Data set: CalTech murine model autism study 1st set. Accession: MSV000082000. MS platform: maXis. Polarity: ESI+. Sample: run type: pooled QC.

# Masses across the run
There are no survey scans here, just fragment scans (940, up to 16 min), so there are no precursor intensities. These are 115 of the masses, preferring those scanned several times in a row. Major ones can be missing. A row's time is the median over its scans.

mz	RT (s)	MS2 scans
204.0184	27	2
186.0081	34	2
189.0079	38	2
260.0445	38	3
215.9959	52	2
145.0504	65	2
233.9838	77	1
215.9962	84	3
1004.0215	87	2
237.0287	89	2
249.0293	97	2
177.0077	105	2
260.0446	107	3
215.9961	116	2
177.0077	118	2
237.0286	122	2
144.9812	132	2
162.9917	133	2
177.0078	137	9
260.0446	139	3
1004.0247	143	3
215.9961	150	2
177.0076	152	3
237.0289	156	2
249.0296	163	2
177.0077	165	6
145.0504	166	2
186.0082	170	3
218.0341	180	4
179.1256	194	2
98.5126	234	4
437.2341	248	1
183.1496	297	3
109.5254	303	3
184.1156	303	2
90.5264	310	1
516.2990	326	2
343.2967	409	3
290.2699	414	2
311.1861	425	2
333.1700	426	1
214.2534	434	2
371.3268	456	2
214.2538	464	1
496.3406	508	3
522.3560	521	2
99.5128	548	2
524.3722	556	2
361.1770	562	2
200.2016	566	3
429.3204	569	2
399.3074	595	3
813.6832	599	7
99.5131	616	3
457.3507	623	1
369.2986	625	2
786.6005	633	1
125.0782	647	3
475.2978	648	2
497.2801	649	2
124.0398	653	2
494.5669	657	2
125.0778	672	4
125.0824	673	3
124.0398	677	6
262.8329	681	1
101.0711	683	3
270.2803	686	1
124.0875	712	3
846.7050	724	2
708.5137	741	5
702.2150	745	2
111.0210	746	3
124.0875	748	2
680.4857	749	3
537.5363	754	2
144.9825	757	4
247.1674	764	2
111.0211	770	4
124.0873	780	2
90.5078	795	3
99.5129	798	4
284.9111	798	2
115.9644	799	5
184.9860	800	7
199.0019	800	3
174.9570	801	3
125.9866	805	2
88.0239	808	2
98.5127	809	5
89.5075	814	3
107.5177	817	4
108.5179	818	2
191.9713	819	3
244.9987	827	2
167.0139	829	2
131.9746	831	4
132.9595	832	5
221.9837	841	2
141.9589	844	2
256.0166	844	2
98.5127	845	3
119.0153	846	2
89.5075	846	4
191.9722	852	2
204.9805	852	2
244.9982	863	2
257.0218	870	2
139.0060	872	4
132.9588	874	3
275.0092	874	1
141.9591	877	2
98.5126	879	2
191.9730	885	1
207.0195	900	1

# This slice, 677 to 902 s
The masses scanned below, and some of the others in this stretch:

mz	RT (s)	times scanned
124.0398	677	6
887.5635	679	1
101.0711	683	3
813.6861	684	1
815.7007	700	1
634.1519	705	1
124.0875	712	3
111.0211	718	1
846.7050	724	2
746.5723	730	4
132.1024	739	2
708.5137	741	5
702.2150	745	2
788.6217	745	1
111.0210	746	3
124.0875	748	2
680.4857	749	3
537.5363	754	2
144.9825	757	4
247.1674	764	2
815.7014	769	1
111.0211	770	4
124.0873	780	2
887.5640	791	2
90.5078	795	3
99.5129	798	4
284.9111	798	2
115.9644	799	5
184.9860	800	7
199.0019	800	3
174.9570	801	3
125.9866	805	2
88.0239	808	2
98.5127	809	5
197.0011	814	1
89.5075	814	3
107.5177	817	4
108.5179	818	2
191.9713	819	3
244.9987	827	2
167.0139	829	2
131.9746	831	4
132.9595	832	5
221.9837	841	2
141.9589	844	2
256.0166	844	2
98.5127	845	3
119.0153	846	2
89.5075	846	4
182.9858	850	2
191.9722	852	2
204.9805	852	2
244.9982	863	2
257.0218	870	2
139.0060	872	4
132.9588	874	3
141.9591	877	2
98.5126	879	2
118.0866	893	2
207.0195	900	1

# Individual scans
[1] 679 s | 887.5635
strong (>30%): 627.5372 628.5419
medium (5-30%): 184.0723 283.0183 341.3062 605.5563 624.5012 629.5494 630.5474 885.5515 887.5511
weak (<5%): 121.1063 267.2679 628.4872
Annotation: Best ion formula, uncertain: C47H84O13P+. A better scan would help confirm this.

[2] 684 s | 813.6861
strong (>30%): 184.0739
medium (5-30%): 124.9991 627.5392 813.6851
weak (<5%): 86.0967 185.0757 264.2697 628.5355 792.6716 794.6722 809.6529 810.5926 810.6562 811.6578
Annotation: sphingomyelin; SM 42:2;O2; C47H93N2O6P; [M+H]+. Sum composition; the individual chains are not resolved.

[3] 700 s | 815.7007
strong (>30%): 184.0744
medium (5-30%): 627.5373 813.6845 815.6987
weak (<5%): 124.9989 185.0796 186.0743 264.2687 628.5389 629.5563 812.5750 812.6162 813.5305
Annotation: Level 3: SM 42:1;O2 | C47H95N2O6P | [M+H]+.

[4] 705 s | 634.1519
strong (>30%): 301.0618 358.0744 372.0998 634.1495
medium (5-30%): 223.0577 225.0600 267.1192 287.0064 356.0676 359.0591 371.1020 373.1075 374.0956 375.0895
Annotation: Tentative formulas, best first: C30H29NNaO13+, score 0.08.

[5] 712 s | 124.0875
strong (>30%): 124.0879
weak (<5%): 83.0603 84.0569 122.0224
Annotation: Best ion formula, uncertain: C6H10N3+. A better scan would help confirm this.

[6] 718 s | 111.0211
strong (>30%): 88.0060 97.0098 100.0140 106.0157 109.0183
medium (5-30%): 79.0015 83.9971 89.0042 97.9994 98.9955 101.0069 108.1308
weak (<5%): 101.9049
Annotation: Best ion formula, uncertain: C2H8O3P+. A better scan would help confirm this. Much of the strong signal is not assigned to this ion.

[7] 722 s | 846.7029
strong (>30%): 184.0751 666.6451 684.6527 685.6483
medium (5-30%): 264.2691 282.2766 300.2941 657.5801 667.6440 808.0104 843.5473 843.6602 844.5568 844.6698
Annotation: Precursor loses C6H10O5 to 684.6527. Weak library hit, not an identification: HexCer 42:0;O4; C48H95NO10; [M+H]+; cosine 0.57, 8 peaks.

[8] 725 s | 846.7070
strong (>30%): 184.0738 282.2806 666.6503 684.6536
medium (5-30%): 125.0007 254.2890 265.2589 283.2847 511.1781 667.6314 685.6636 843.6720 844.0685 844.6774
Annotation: Precursor loses C6H10O5 to 684.6536.

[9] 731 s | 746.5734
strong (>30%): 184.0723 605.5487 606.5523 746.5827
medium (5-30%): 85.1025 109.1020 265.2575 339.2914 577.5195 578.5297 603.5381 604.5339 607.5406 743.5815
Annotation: Best ion formula, uncertain: C41H81NO8P+. Confidence 0.57. Class: Glycerophospholipids.

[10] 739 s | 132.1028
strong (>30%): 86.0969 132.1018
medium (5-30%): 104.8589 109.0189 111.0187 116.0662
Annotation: Precursor loses CH2O2 to 86.0969. [M+H]+ of C6H13NO2; a weak lead is Leucine, CC(C)CC(N)C(=O)O or something close to it. A better scan would help confirm this. Confidence 0.50.

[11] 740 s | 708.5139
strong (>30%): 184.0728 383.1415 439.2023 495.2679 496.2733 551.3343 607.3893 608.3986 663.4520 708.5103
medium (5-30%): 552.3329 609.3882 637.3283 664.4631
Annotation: Precursor loses C2H7N to 663.4520. Best ion formula, uncertain: C37H75NO9P+. A better scan would help confirm this.

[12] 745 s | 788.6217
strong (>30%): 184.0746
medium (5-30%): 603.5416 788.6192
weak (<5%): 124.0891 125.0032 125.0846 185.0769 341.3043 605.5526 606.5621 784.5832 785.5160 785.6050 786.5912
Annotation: [M+H]+ of PC 36:1, C44H86NO8P. Confidence 0.90.

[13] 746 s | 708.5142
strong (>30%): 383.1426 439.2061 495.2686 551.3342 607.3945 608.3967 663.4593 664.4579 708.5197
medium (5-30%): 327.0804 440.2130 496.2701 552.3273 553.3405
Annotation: Best ion formula, uncertain: C37H75NO9P+. A better scan would help confirm this. Confidence 0.69.

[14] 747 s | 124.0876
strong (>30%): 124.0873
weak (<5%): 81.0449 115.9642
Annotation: Best ion formula, uncertain: C6H10N3+. A better scan would help confirm this. Confidence 0.55.
Candidates for C6H9N3 [M+H]+, with the chance of each:
  benzene-1,2,4-triamine, Nc1ccc(N)c(N)c1 0.13
  benzene-1,3,5-triamine, Nc1cc(N)cc(N)c1 0.08
  none of these 0.79

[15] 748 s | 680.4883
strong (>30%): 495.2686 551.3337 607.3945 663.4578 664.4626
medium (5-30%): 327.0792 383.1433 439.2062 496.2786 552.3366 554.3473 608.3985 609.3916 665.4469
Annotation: Precursor loses NH3 to 663.4578. Tentative formulas, best first: C35H71NO9P+, score 0.47.

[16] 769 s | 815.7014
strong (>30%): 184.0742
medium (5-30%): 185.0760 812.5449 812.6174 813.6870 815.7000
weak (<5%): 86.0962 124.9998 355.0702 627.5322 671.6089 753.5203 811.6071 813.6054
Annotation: sphingomyelin; SM 42:1;O2; C47H95N2O6P; [M+H]+.

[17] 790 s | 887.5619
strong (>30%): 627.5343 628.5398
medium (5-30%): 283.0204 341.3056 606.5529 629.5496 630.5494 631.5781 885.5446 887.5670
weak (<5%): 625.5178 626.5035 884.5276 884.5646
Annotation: Ion C47H84O13P+, likely [M+H]+ of C47H83O13P; structure open. Confidence 0.92. Class: Glycerophospholipids. A better scan would help confirm this.

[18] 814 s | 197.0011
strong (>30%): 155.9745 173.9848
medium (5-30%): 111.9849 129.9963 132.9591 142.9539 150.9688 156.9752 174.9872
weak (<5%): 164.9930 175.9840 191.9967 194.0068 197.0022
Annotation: Likely inorganic or metal-containing ion. Confidence 0.80.

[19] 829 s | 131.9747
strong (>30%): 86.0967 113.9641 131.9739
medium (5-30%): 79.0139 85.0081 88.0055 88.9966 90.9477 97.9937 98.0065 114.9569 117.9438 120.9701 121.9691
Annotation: Likely iron adduct ion: FeC2H6NO2+. A better scan would help confirm this. Confidence 0.93.

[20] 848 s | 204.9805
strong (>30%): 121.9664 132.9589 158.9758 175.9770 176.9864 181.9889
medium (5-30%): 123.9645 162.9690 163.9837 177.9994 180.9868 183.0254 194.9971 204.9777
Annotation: Precursor loses C2H2O to 162.9690, CH2O2 to 158.9758. Best ion formula, uncertain: C6H5O6S+. A better scan would help confirm this.

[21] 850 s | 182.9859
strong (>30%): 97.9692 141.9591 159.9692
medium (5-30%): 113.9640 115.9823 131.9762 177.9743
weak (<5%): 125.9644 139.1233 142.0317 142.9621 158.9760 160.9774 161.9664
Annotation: Likely inorganic or metal-containing ion. Confidence 0.80.

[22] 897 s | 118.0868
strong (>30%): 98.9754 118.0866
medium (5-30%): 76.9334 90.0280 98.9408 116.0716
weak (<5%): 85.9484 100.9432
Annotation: Best ion formula, uncertain: C5H12NO2+. A better scan would help confirm this. Much of the strong signal is not assigned to this ion.

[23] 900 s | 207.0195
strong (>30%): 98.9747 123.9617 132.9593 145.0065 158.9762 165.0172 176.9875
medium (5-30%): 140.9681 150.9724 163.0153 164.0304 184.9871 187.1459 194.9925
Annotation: No annotation.

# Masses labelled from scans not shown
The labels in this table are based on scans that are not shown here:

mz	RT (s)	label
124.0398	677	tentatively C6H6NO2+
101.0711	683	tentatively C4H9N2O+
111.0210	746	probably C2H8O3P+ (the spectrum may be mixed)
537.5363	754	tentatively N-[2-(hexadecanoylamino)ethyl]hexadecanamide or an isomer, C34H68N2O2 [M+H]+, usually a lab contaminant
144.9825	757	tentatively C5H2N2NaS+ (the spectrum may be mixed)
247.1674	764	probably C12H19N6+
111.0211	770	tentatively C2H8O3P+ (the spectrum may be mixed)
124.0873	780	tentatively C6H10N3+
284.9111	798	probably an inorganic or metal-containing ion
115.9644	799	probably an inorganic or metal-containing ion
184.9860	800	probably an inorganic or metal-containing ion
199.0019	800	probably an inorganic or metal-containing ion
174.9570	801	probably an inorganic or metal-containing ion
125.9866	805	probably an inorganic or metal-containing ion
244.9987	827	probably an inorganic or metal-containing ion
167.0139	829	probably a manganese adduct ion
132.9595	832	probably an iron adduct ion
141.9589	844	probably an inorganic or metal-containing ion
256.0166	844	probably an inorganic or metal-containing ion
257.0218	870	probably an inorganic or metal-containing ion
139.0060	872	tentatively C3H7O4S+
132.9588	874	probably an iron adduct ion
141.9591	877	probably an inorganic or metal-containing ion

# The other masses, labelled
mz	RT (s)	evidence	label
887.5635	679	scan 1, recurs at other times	tentatively C47H84O13P+ (perhaps background, or a peak's tail)
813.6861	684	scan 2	SM 42:2;O2, C47H93N2O6P [M+H]+
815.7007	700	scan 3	SM 42:1;O2, C47H95N2O6P [M+H]+
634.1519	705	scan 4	unknown
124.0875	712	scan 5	tentatively C6H10N3+
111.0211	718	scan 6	tentatively C2H8O3P+ (the spectrum may be mixed)
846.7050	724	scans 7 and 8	unknown
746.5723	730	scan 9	tentatively C41H81NO8P+
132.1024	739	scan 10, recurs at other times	tentatively Leucine or an isomer, C6H13NO2 [M+H]+ (perhaps background, or a peak's tail)
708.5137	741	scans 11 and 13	tentatively C37H75NO9P+
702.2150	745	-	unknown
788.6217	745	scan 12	PC 36:1, C44H86NO8P [M+H]+
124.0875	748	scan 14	tentatively C6H10N3+
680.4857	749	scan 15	unknown
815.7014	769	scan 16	SM 42:1;O2, C47H95N2O6P [M+H]+
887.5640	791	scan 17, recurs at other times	probably C47H83O13P [M+H]+ (perhaps background, or a peak's tail)
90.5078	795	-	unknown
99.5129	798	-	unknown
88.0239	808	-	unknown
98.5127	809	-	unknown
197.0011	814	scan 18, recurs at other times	probably an inorganic or metal-containing ion (perhaps background, or a peak's tail)
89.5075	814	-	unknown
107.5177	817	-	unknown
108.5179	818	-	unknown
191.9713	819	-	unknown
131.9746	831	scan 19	probably an iron adduct ion
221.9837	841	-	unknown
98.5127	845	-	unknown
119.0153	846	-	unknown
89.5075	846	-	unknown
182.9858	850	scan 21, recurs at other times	probably an inorganic or metal-containing ion (perhaps background, or a peak's tail)
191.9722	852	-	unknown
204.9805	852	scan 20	tentatively C6H5O6S+
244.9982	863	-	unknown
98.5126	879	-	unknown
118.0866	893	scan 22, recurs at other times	tentatively C5H12NO2+ (the spectrum may be mixed) (perhaps background, or a peak's tail)
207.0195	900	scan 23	unknown